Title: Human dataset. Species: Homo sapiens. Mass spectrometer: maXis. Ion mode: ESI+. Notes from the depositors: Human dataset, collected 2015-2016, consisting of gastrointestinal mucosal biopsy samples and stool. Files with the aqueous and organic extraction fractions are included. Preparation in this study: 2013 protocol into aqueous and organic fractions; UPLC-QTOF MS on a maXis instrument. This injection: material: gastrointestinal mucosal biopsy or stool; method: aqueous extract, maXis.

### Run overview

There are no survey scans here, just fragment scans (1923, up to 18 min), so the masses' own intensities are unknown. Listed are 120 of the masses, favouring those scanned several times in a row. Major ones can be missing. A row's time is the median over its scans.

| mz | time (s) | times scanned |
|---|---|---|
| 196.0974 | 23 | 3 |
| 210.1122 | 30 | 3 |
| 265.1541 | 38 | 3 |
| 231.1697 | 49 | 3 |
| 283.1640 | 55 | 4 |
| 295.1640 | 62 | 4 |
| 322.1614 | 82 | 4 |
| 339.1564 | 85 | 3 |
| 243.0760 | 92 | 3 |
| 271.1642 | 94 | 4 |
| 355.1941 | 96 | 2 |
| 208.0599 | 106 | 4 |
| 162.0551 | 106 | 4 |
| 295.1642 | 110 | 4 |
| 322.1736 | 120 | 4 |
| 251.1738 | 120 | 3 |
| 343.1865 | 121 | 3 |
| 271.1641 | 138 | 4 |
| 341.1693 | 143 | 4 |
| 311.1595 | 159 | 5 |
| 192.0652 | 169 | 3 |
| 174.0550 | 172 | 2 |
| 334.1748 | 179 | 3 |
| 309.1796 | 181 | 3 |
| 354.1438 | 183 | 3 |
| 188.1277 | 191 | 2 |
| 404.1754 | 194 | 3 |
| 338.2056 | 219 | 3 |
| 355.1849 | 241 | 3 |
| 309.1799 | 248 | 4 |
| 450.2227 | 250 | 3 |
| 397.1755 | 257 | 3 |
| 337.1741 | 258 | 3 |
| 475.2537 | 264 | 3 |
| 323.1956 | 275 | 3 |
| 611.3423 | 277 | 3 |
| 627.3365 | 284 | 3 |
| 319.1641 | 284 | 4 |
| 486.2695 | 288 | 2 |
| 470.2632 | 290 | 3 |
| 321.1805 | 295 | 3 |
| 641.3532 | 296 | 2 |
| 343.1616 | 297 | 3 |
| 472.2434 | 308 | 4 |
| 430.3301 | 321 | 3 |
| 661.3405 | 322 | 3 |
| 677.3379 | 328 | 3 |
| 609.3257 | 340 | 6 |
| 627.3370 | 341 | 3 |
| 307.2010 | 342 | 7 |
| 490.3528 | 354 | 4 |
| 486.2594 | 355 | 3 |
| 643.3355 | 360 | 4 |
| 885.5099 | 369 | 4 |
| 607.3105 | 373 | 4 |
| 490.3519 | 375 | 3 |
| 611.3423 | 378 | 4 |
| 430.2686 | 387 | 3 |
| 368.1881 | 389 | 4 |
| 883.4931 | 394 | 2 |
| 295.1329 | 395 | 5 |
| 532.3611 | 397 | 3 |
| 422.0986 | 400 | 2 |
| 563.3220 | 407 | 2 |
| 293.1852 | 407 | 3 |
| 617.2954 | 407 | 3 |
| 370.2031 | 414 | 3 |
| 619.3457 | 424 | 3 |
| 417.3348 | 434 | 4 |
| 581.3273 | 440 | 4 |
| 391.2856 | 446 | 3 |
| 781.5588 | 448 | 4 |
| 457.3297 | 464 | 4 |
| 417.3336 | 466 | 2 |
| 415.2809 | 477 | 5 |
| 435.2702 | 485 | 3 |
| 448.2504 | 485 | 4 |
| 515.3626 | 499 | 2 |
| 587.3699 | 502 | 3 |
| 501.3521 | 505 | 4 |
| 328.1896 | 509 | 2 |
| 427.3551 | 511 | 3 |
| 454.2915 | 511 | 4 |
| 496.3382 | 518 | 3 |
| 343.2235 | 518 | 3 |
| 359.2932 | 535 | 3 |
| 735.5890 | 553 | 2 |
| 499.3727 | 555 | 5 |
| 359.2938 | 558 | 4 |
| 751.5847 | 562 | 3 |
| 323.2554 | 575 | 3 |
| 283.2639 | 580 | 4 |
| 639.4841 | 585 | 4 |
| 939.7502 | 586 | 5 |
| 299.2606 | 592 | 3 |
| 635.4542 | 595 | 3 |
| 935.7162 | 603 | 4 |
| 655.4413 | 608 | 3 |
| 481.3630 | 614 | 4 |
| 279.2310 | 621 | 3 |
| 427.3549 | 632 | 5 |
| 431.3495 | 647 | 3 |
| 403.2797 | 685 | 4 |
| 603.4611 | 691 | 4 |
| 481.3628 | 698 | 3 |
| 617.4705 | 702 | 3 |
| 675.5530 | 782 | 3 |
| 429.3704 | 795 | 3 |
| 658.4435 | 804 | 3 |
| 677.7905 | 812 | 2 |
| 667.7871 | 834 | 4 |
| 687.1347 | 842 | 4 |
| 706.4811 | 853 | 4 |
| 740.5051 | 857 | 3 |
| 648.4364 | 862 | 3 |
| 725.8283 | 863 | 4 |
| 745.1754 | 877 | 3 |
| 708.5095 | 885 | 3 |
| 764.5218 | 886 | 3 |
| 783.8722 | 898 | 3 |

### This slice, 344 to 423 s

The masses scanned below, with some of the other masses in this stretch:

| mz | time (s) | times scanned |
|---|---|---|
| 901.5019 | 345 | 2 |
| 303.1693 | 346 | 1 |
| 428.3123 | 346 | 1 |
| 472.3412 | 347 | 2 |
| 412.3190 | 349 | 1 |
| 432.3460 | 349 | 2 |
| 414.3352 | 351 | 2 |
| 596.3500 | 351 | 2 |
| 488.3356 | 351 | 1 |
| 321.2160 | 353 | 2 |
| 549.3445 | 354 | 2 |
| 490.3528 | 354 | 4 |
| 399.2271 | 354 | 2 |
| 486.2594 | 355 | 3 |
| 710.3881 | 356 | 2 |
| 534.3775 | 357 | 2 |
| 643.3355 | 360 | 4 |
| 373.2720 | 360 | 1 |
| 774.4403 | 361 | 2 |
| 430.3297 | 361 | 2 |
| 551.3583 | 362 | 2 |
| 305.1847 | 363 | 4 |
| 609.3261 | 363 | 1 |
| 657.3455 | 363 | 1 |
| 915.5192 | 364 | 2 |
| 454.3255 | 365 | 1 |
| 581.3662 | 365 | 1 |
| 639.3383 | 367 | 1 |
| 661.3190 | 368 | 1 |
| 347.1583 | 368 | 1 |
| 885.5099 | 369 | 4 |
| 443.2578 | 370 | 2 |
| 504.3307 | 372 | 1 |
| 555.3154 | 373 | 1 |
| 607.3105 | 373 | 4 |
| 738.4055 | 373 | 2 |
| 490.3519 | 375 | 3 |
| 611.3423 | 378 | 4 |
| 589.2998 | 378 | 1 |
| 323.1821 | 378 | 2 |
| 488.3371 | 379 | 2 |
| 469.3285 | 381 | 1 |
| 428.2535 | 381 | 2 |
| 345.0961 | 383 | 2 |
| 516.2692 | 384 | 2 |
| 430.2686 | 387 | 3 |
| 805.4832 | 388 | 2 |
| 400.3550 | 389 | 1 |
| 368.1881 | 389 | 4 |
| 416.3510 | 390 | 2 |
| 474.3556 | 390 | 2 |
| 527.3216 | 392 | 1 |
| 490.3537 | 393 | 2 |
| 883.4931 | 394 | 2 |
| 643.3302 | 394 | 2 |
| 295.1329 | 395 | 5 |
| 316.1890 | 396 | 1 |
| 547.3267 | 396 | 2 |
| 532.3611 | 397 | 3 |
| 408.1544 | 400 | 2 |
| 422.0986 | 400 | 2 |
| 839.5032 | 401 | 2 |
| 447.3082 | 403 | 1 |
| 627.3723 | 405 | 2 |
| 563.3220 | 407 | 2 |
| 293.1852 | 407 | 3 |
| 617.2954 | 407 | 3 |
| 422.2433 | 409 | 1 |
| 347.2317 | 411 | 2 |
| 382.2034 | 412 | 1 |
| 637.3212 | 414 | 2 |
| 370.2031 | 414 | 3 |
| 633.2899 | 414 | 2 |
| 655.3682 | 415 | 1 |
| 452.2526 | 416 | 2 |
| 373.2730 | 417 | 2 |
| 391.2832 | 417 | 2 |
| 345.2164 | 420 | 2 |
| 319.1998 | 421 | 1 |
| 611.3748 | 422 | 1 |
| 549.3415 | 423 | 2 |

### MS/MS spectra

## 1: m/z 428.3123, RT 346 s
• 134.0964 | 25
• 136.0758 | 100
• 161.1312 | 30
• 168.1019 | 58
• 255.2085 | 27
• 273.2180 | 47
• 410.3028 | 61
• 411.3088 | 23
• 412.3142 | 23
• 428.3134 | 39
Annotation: Mass differences fit H2O to 410.3028. Low-mass fragments fit 134.0964 C9H12N+. Candidate ion formulas, none certain: C25H43NNaO3+, score 0.10; C22H42N3O5+, score 0.10.

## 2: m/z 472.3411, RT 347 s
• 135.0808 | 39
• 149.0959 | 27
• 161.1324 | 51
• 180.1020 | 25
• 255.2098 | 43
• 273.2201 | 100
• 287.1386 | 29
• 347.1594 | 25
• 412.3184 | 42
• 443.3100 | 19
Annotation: Ion formula C29H46NO4+; adduct and structure open.
Peak formulas, by exact mass: 412.3184 = C27H42NO2+ (loss of C2H4O2); 273.2201 = C19H29O+; 255.2098 = C19H27+; 180.1020 = C10H14NO2+; 161.1324 = C12H17+; 149.0959 = C10H13O+; 135.0808 = C9H11O+

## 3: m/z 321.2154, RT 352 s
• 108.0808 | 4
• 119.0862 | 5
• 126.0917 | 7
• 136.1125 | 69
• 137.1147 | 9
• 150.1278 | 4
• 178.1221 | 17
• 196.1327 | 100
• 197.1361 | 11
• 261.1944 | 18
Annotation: Best ion formula, uncertain: C18H29N2O3+.
Peak formulas, by exact mass: 261.1944 = C16H25N2O+ (loss of C2H4O2); 196.1327 = C11H18NO2+; 178.1221 = C11H16NO+; 136.1125 = C9H14N+; 126.0917 = C7H12NO+; 119.0862 = C9H11+; 108.0808 = C7H10N+

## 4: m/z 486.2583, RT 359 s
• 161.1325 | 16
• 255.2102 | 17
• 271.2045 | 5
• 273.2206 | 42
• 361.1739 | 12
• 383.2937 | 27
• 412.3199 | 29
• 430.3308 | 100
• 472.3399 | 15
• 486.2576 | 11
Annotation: Best ion formula, uncertain: C26H36N3O6+. A better scan would help confirm this. Some main peaks are unassigned, so the spectrum may be mixed.

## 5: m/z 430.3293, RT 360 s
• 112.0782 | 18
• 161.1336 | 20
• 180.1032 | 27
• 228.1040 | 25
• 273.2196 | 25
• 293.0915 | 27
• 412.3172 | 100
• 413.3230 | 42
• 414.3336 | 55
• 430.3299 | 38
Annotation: Ion formula C27H44NO3+; adduct and structure open. A better scan would help confirm this.

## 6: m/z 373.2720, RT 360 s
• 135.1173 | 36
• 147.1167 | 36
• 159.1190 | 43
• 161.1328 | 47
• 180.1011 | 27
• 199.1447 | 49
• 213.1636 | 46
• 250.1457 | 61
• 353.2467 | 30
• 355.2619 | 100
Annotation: Ion formula C24H37O3+; adduct and structure open. Some main peaks are unassigned, so the spectrum may be mixed.

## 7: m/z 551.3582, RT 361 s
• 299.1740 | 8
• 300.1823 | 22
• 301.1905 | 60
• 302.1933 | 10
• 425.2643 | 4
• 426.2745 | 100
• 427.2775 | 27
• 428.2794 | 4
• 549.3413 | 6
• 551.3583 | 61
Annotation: Best ion formula, uncertain: C32H47N4O4+.
Peak formulas, by exact mass: 551.3583 = C32H47N4O4+ precursor; 426.2745 = C25H36N3O3+; 301.1905 = C18H25N2O2+; 300.1823 = C18H24N2O2+•; 299.1740 = C18H23N2O2+

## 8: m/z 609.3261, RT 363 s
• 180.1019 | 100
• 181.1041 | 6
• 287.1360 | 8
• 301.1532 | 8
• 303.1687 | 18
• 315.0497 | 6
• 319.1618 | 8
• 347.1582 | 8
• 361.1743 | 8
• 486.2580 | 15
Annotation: C33H45N4O7+; most likely C33H44N4O7 as [M+H]+. No structure assigned. Class: Tetrapyrroles and derivatives.
Peak formulas, by exact mass: 486.2580 = C26H36N3O6+; 361.1743 = C19H25N2O5+; 347.1582 = C18H23N2O5+; 319.1618 = C12H23N4O6+; 303.1687 = C17H23N2O3+; 301.1532 = C17H21N2O3+; 180.1019 = C10H14NO2+

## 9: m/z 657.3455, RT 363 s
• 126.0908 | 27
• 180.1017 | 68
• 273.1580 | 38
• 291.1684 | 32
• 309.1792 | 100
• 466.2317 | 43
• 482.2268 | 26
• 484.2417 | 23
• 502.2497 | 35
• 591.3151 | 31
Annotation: Best ion formula, uncertain: C34H49N4O9+. This ion alone may not settle the call.
Peak formulas, by exact mass: 591.3151 = C33H43N4O6+; 484.2417 = C26H34N3O6+; 482.2268 = C26H32N3O6+; 466.2317 = C26H32N3O5+; 309.1792 = C16H25N2O4+; 291.1684 = C16H23N2O3+; 273.1580 = C16H21N2O2+; 180.1017 = C10H14NO2+; 126.0908 = C7H12NO+

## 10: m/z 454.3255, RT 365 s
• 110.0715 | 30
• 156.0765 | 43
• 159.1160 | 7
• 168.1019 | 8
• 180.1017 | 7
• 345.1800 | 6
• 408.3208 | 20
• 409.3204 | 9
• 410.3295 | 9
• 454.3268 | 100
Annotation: Mass differences fit CH2O2 to 408.3208. Candidate ion formulas, none certain: C24H44N3O5+, score 0.80. The first would be C24H43N3O5 as [M+H]+. Assuming C24H44N3O5+: fragments: 408.3208 C23H42N3O3+, 180.1017 C10H14NO2+, 168.1019 C9H14NO2+, 159.1160 C12H15+, 156.0765 C6H10N3O2+, 110.0715 C5H8N3+.

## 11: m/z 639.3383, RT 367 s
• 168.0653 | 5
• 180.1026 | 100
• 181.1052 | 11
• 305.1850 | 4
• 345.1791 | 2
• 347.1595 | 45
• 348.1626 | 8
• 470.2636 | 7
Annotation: C34H47N4O8+; most likely C34H46N4O8 as [M+H]+. No structure assigned. Class: Tetrapyrroles and derivatives.
Peak formulas, by exact mass: 470.2636 = C26H36N3O5+; 347.1595 = C18H23N2O5+; 180.1026 = C10H14NO2+; 168.0653 = C8H10NO3+

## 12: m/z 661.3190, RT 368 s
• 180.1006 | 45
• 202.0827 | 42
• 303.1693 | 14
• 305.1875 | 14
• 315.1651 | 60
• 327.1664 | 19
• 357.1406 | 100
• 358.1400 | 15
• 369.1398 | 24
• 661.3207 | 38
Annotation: Comes out with scan 11, and together they fit one molecule, C34H46N4O8, as [M+H]+ there and [M+Na]+ here. The ion is then C34H46N4NaO8+.

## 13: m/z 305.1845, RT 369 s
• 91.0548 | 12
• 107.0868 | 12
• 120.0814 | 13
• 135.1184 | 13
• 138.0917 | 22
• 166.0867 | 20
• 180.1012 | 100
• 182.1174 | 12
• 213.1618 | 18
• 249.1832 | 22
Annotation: C17H25N2O3+; most likely C17H24N2O3 as [M+H]+. No structure assigned. A better scan would help confirm this.
Peak formulas, by exact mass: 249.1832 = C16H25O2+ (loss of CN2O); 182.1174 = C10H16NO2+; 180.1012 = C10H14NO2+; 166.0867 = C9H12NO2+; 138.0917 = C8H12NO+; 120.0814 = C8H10N+; 91.0548 = C7H7+

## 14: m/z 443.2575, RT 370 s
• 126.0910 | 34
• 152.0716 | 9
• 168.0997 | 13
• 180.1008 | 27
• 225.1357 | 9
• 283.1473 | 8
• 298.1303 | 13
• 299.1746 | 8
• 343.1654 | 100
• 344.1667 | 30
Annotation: No confident match or formula.

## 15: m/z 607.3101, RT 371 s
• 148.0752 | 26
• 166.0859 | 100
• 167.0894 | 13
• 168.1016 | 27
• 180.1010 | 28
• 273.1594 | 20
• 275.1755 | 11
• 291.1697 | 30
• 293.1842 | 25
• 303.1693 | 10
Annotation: Best ion formula, uncertain: C33H43N4O7+. Class: Tetrapyrroles and derivatives.
Peak formulas, by exact mass: 303.1693 = C17H23N2O3+; 293.1842 = C16H25N2O3+; 291.1697 = C16H23N2O3+; 275.1755 = C16H23N2O2+; 273.1594 = C16H21N2O2+; 180.1010 = C10H14NO2+; 168.1016 = C9H14NO2+; 166.0859 = C9H12NO2+; 148.0752 = C9H10NO+

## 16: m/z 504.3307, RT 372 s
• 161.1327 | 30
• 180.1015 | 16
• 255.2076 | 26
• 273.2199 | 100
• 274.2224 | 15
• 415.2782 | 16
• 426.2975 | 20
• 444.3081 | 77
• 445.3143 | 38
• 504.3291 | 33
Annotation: C29H46NO6+; most likely C29H45NO6 as [M+H]+. No structure assigned. Class: Steroids and steroid derivatives.
Peak formulas, by exact mass: 504.3291 = C29H46NO6+ precursor; 444.3081 = C27H42NO4+ (loss of C2H4O2); 273.2199 = C19H29O+; 180.1015 = C10H14NO2+; 161.1327 = C12H17+
Ranked candidates for C29H45NO6 [M+H]+: CC(=O)OC1CC(C(=O)O)CNC12OC1CC3C4CCC5CC(O)CCC5(C)C4CCC3(C)C1C2C (in silico) 0.11; none of these 0.89

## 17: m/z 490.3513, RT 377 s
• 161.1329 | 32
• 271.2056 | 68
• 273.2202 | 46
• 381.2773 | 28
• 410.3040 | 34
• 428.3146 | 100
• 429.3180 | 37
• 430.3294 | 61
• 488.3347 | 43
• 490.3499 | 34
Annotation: C29H48NO5+; most likely C29H47NO5 as [M+H]+. No structure assigned. Class: Steroids and steroid derivatives.
Peak formulas, by exact mass: 490.3499 = C29H48NO5+ precursor; 430.3294 = C27H44NO3+ (loss of C2H4O2); 428.3146 = C27H42NO3+ (loss of C2H6O2); 410.3040 = C27H40NO2+; 381.2773 = C26H37O2+; 273.2202 = C19H29O+; 271.2056 = C19H27O+; 161.1329 = C12H17+
Ranked candidates for C29H47NO5 [M+H]+: CC(=O)OC1CC(CO)CNC12OC1CC3C4CCC5CC(O)CCC5(C)C4CCC3(C)C1C2C (in silico) 0.10; CC(=O)OC1CCC2(C)C(CCC3C2CCC2(C)C3CC3OC4(NCC(CO)CC4O)C(C)C32)C1 (in silico) 0.03; none of these 0.87

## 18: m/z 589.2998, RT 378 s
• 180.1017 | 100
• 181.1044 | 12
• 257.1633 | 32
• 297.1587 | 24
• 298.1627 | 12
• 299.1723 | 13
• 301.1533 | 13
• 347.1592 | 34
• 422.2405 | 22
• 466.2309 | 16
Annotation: C33H41N4O6+; most likely C33H40N4O6 as [M+H]+. No structure assigned. Class: Tetrapyrroles and derivatives.
Peak formulas, by exact mass: 466.2309 = C26H32N3O5+; 422.2405 = C22H34N2O6+•; 347.1592 = C18H23N2O5+; 301.1533 = C17H21N2O3+; 297.1587 = C18H21N2O2+; 257.1633 = C16H21N2O+; 180.1017 = C10H14NO2+
Ranked candidates for C33H40N4O6 [M+H]+: C=CC1=C(C)C(CC2=NC(=Cc3[nH]c(CC4NC(=O)C(C)=C4CC)c(C)c3CCC(=O)O)C(CCC(=O)O)=C2C)NC1=O 0.30; C=CC1=C(C)C(=O)NC1Cc1[nH]c(Cc2[nH]c3c(c2C)C(=O)CC3=C2NC(C(=O)O)C(C)C2CCC(=O)O)c(CC)c1C 0.03; none of these 0.67

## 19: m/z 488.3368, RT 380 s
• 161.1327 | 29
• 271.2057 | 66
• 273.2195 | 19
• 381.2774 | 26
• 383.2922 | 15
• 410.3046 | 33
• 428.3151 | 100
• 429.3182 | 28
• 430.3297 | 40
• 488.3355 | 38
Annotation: C29H46NO5+; most likely C29H45NO5 as [M+H]+. No structure assigned. Class: Steroids and steroid derivatives.
Peak formulas, by exact mass: 488.3355 = C29H46NO5+ precursor; 430.3297 = C27H44NO3+ (loss of C2H2O2); 428.3151 = C27H42NO3+ (loss of C2H4O2); 410.3046 = C27H40NO2+ (loss of C2H6O3); 383.2922 = C26H39O2+; 381.2774 = C26H37O2+; 273.2195 = C19H29O+; 271.2057 = C19H27O+; 161.1327 = C12H17+

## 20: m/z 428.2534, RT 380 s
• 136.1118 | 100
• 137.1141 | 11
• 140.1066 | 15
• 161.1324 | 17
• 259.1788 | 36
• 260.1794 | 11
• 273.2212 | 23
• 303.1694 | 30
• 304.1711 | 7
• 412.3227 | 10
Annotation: Low-mass fragments fit 161.1324 C12H17+, 136.1118 C9H14N+.

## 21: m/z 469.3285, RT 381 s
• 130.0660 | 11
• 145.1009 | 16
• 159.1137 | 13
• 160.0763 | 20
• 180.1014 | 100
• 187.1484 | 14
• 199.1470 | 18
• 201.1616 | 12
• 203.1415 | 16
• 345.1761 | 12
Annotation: Best ion formula, uncertain: C30H45O4+. Some main peaks are unassigned, so the spectrum may be mixed.

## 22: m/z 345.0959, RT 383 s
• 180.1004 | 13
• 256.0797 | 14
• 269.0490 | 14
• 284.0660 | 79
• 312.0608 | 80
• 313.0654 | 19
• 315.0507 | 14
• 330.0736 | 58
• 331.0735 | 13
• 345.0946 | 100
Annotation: C18H17O7+; most likely C18H16O7 as [M+H]+. No structure assigned. Class: Flavonoids.
Peak formulas, by exact mass: 345.0946 = C18H17O7+ precursor; 330.0736 = C17H14O7+•; 315.0507 = C16H11O7+ (loss of C2H6); 312.0608 = C17H12O6+•; 284.0660 = C16H12O5+•
Ranked candidates for C18H16O7 [M+H]+: Cirsilineol, COc1cc(-c2cc(=O)c3c(O)c(OC)c(OC)cc3o2)ccc1O 0.50; Eupatorin, COc1ccc(-c2cc(=O)c3c(O)c(OC)c(OC)cc3o2)cc1O 0.31; none of these 0.19

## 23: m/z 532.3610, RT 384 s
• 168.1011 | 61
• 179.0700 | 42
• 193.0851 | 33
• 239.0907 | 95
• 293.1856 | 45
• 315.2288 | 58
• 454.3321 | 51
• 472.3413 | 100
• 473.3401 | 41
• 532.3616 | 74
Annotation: Mass differences fit C2H4O2 to 472.3413.

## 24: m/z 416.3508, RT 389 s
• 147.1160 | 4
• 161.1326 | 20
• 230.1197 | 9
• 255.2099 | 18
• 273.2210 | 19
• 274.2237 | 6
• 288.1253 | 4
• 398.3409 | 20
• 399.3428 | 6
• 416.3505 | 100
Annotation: Tentative: Tomatidine (C27H45NO2, [M+H]+), C1CC2CC(O)CCC2(C)C2CCC3(C)C(CC4OC5(CCC(C)CN5)C(C)C43)C12, or a close isomer. Class: Lipids and lipid-like molecules / Steroids and steroid derivatives.
Peak formulas, by exact mass: 416.3505 = C27H46NO2+ precursor; 398.3409 = C27H44NO+ (loss of H2O); 273.2210 = C19H29O+; 255.2099 = C19H27+; 161.1326 = C12H17+; 147.1160 = C11H15+

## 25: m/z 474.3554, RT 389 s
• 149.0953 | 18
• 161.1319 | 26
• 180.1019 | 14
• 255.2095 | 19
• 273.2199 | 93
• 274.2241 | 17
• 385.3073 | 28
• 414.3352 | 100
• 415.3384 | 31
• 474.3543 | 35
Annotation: Ion formula C29H48NO4+; adduct and structure open. Class: Steroids and steroid derivatives.
Peak formulas, by exact mass: 474.3543 = C29H48NO4+ precursor; 414.3352 = C27H44NO2+ (loss of C2H4O2); 385.3073 = C26H41O2+ (loss of C3H7NO2); 273.2199 = C19H29O+; 255.2095 = C19H27+; 180.1019 = C10H14NO2+; 161.1319 = C12H17+; 149.0953 = C10H13O+

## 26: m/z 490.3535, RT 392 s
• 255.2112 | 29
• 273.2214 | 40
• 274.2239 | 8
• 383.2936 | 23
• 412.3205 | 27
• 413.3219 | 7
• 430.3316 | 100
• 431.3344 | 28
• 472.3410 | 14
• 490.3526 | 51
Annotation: C29H48NO5+; most likely C29H47NO5 as [M+H]+. No structure assigned. Class: Steroids and steroid derivatives.
Peak formulas, by exact mass: 490.3526 = C29H48NO5+ precursor; 472.3410 = C29H46NO4+ (loss of H2O); 430.3316 = C27H44NO3+ (loss of C2H4O2); 412.3205 = C27H42NO2+ (loss of C2H6O3); 383.2936 = C26H39O2+; 273.2214 = C19H29O+; 255.2112 = C19H27+
Ranked candidates for C29H47NO5 [M+H]+: CC(=O)OC1CC(CO)CNC12OC1CC3C4CCC5CC(O)CCC5(C)C4CCC3(C)C1C2C (in silico) 0.15; CC(=O)OC1CCC2(C)C(CCC3C2CCC2(C)C3CC3OC4(NCC(CO)CC4O)C(C)C32)C1 (in silico) 0.03; none of these 0.82

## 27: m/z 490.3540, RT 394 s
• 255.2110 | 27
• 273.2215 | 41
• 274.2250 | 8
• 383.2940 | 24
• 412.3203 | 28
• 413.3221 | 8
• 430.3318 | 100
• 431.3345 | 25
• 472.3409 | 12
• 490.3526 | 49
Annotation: C29H48NO5+; most likely C29H47NO5 as [M+H]+. No structure assigned. Class: Steroids and steroid derivatives.
Peak formulas, by exact mass: 490.3526 = C29H48NO5+ precursor; 472.3409 = C29H46NO4+ (loss of H2O); 430.3318 = C27H44NO3+ (loss of C2H4O2); 412.3203 = C27H42NO2+ (loss of C2H6O3); 383.2940 = C26H39O2+; 273.2215 = C19H29O+; 255.2110 = C19H27+
Ranked candidates for C29H47NO5 [M+H]+: CC(=O)OC1CC(CO)CNC12OC1CC3C4CCC5CC(O)CCC5(C)C4CCC3(C)C1C2C (in silico) 0.15; CC(=O)OC1CCC2(C)C(CCC3C2CCC2(C)C3CC3OC4(NCC(CO)CC4O)C(C)C32)C1 (in silico) 0.03; none of these 0.82

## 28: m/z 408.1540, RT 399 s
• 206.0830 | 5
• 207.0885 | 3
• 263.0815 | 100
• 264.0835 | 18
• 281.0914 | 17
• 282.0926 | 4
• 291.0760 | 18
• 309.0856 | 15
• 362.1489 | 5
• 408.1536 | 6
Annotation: C22H22N3O5+; most likely C22H21N3O5 as [M+H]+. No structure assigned.
Peak formulas, by exact mass: 408.1536 = C22H22N3O5+ precursor; 362.1489 = C21H20N3O3+ (loss of CH2O2); 309.0856 = C17H13N2O4+ (loss of C5H9NO); 291.0760 = C17H11N2O3+; 281.0914 = C16H13N2O3+; 263.0815 = C16H11N2O2+
Ranked candidates for C22H21N3O5 [M+H]+: CC(C)C(NC(=O)c1cc2c([nH]c3ccccc32)c(-c2ccc(CO)o2)n1)C(=O)O (in silico) 0.23; none of these 0.77

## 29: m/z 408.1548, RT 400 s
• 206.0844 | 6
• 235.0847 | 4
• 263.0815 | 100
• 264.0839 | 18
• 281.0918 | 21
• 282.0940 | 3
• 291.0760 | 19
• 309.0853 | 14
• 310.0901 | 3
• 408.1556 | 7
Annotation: C22H22N3O5+; most likely C22H21N3O5 as [M+H]+. No structure assigned.
Peak formulas, by exact mass: 408.1556 = C22H22N3O5+ precursor; 309.0853 = C17H13N2O4+ (loss of C5H9NO); 291.0760 = C17H11N2O3+; 281.0918 = C16H13N2O3+; 263.0815 = C16H11N2O2+
Ranked candidates for C22H21N3O5 [M+H]+: CC(C)C(NC(=O)c1cc2c([nH]c3ccccc32)c(-c2ccc(CO)o2)n1)C(=O)O (in silico) 0.23; none of these 0.77

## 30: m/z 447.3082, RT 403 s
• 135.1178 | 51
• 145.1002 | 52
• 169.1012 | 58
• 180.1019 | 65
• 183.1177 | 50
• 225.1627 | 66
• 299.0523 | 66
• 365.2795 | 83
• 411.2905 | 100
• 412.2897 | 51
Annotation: Ion formula C27H43O5+; adduct and structure open. Some main peaks are unassigned, so the spectrum may be mixed.

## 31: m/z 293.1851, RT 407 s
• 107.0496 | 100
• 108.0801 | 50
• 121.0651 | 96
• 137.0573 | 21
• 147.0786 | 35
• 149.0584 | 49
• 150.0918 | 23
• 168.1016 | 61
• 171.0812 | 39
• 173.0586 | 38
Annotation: C16H25N2O3+; most likely C16H24N2O3 as [M+H]+. No structure assigned.
Peak formulas, by exact mass: 168.1016 = C9H14NO2+; 150.0918 = C9H12NO+; 121.0651 = C8H9O+; 108.0801 = C7H10N+; 107.0496 = C7H7O+

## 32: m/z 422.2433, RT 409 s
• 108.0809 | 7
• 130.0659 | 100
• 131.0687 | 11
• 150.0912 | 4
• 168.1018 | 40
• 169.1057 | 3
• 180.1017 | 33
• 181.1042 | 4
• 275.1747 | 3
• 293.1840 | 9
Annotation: C25H32N3O3+; most likely C25H31N3O3 as [M+H]+. No structure assigned.
Peak formulas, by exact mass: 293.1840 = C16H25N2O3+; 180.1017 = C10H14NO2+; 168.1018 = C9H14NO2+; 130.0659 = C9H8N+; 108.0809 = C7H10N+

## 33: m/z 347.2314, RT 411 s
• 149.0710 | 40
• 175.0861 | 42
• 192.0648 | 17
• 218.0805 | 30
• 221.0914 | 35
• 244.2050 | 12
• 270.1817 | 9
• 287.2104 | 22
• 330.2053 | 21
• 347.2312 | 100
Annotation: C20H31N2O3+; most likely C20H30N2O3 as [M+H]+. No structure assigned.
Peak formulas, by exact mass: 347.2312 = C20H31N2O3+ precursor; 330.2053 = C20H28NO3+ (loss of NH3); 287.2104 = C18H27N2O+ (loss of C2H4O2); 244.2050 = C17H26N+; 221.0914 = C11H13N2O3+; 218.0805 = C12H12NO3+; 192.0648 = C10H10NO3+; 175.0861 = C10H11N2O+; 149.0710 = C8H9N2O+

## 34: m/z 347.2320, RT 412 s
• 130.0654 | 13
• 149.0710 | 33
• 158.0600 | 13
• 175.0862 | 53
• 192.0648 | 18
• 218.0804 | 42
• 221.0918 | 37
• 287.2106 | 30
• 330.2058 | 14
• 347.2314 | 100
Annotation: C20H31N2O3+; most likely C20H30N2O3 as [M+H]+. No structure assigned.
Peak formulas, by exact mass: 347.2314 = C20H31N2O3+ precursor; 330.2058 = C20H28NO3+ (loss of NH3); 287.2106 = C18H27N2O+ (loss of C2H4O2); 221.0918 = C11H13N2O3+; 218.0804 = C12H12NO3+; 192.0648 = C10H10NO3+; 175.0862 = C10H11N2O+; 158.0600 = C10H8NO+; 149.0710 = C8H9N2O+; 130.0654 = C9H8N+

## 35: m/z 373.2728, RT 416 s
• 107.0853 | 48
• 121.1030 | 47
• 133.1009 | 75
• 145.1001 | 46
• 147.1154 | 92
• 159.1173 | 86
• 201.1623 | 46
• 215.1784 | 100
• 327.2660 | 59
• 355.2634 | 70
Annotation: Ion formula C24H37O3+; adduct and structure open. Class: Steroids and steroid derivatives.
Peak formulas, by exact mass: 355.2634 = C24H35O2+ (loss of H2O); 327.2660 = C23H35O+ (loss of CH2O2); 215.1784 = C16H23+; 201.1623 = C15H21+; 159.1173 = C12H15+; 145.1001 = C11H13+; 133.1009 = C10H13+; 107.0853 = C8H11+

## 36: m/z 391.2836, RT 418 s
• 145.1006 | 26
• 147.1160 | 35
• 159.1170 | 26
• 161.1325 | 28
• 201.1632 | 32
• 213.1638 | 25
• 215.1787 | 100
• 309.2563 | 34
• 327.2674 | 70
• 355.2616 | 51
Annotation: [M+H]+ of 12-Ketolithocholic acid (C24H38O4); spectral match. CC(CCC(=O)O)C1CCC2C3CCC4CC(O)CCC4(C)C3CC(=O)C12C. Belongs to Lipids and lipid-like molecules > Steroids and steroid derivatives.
Peak formulas, by exact mass: 355.2616 = C24H35O2+ (loss of 2 H2O); 327.2674 = C23H35O+ (loss of CH2O2 + H2O); 309.2563 = C23H33+; 215.1787 = C16H23+; 213.1638 = C16H21+; 201.1632 = C15H21+; 161.1325 = C12H17+; 159.1170 = C12H15+; 147.1160 = C11H15+; 145.1006 = C11H13+

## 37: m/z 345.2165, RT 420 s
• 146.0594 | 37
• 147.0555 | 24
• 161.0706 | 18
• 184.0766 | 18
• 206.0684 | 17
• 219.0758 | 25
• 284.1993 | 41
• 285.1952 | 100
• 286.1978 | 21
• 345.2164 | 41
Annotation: C20H29N2O3+; most likely C20H28N2O3 as [M+H]+. No structure assigned.
Peak formulas, by exact mass: 345.2164 = C20H29N2O3+ precursor; 285.1952 = C18H25N2O+ (loss of C2H4O2); 284.1993 = C19H26NO+ (loss of CH3NO2); 219.0758 = C11H11N2O3+; 206.0684 = C10H10N2O3+•; 184.0766 = C12H10NO+; 161.0706 = C9H9N2O+; 147.0555 = C8H7N2O+; 146.0594 = C9H8NO+

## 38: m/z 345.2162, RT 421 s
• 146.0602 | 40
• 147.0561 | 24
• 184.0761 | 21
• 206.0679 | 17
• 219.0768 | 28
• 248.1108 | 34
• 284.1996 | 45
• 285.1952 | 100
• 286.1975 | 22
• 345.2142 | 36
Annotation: C20H29N2O3+; most likely C20H28N2O3 as [M+H]+. No structure assigned.
Peak formulas, by exact mass: 345.2142 = C20H29N2O3+ precursor; 285.1952 = C18H25N2O+ (loss of C2H4O2); 284.1996 = C19H26NO+ (loss of CH3NO2); 219.0768 = C11H11N2O3+; 206.0679 = C10H10N2O3+•; 184.0761 = C12H10NO+; 147.0561 = C8H7N2O+; 146.0602 = C9H8NO+

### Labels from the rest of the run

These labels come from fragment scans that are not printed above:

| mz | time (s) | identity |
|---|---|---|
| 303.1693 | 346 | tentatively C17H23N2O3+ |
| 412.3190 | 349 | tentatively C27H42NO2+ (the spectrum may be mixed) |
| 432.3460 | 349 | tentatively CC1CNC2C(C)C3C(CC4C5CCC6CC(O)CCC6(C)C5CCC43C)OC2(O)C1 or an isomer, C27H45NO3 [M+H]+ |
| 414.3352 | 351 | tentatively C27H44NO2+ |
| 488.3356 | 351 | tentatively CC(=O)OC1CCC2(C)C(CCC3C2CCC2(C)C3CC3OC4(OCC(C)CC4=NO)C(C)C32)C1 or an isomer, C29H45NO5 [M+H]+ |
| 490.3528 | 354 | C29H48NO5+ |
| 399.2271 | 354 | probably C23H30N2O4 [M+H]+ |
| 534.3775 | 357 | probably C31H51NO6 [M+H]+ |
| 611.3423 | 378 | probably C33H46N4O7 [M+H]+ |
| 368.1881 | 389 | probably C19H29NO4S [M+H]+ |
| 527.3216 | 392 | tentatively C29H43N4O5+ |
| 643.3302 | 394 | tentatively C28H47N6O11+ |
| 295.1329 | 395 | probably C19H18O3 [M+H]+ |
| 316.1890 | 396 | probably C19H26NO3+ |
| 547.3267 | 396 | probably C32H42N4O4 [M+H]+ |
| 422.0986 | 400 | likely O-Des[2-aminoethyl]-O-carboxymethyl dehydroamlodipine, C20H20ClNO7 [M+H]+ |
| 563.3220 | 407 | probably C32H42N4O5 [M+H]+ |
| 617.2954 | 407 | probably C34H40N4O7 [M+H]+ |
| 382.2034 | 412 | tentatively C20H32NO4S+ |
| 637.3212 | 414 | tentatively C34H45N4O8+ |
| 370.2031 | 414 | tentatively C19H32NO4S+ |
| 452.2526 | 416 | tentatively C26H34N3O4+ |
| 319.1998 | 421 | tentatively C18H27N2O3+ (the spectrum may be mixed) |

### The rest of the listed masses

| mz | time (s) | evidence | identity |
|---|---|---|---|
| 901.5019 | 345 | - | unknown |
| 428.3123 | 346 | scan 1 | unknown |
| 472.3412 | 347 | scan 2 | C29H46NO4+ |
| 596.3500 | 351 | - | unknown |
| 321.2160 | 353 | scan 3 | tentatively C18H29N2O3+ |
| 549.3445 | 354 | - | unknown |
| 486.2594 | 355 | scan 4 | tentatively C26H36N3O6+ (the spectrum may be mixed) |
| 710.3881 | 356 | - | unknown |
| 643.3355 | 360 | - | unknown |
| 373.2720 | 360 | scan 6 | probably C24H37O3+ (the spectrum may be mixed) |
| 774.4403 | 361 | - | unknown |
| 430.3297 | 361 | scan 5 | probably C27H44NO3+ |
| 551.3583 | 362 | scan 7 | tentatively C32H47N4O4+ |
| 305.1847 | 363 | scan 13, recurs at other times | probably C17H24N2O3 [M+H]+ (perhaps background, or a peak's tail) |
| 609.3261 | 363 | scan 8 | probably C33H44N4O7 [M+H]+ |
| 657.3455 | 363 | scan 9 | tentatively C34H49N4O9+ |
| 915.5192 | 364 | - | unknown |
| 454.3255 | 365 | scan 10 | unknown |
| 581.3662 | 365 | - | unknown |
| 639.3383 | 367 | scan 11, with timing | probably [M+H]+ of the molecule that gives 661.3190 (C34H46N4O8) |
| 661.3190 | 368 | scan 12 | probably C34H46N4O8 [M+Na]+ |
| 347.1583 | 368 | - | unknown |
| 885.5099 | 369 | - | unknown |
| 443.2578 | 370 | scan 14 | unknown |
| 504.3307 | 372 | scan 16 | probably C29H45NO6 [M+H]+ |
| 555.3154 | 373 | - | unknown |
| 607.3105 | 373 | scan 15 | tentatively C33H43N4O7+ |
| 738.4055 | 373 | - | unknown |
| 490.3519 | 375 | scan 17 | probably C29H47NO5 [M+H]+ |
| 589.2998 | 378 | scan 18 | probably C33H40N4O6 [M+H]+ |
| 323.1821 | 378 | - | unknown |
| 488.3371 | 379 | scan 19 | probably C29H45NO5 [M+H]+ |
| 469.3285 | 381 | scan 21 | tentatively C30H45O4+ (the spectrum may be mixed) |
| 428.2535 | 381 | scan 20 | unknown |
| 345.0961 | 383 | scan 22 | probably C18H16O7 [M+H]+ |
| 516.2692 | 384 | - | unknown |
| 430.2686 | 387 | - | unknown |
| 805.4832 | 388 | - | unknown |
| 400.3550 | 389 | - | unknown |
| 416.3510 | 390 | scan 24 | tentatively Tomatidine or an isomer, C27H45NO2 [M+H]+ |
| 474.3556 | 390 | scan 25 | C29H48NO4+ |
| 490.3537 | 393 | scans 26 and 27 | probably C29H47NO5 [M+H]+ |
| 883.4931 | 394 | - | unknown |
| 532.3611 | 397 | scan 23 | unknown |
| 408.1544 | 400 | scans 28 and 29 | probably C22H21N3O5 [M+H]+ |
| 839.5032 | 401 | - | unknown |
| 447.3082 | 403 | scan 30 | probably C27H43O5+ (the spectrum may be mixed) |
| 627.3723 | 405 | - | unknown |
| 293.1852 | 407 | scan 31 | probably C16H24N2O3 [M+H]+ |
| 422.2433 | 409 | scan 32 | probably C25H31N3O3 [M+H]+ |
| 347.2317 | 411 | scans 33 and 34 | probably C20H30N2O3 [M+H]+ |
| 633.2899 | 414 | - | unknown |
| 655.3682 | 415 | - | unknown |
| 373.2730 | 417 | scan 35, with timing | probably [M+H-H2O]+ of the molecule that gives 391.2832 (putatively 12-Ketolithocholic acid) |
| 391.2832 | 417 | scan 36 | putatively 12-Ketolithocholic acid, C24H38O4 [M+H]+ |
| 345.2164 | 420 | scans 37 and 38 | probably C20H28N2O3 [M+H]+ |
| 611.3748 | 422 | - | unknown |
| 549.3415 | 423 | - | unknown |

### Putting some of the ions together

- At 368 s, 2 masses probably come from one molecule, C34H46N4O8: 661.3190 [M+Na]+ and 639.3383 [M+H]+.
- At 417 s, 2 masses probably come from one molecule, putatively 12-Ketolithocholic acid (C24H38O4): 391.2832 [M+H]+ and 373.2730 [M+H-H2O]+.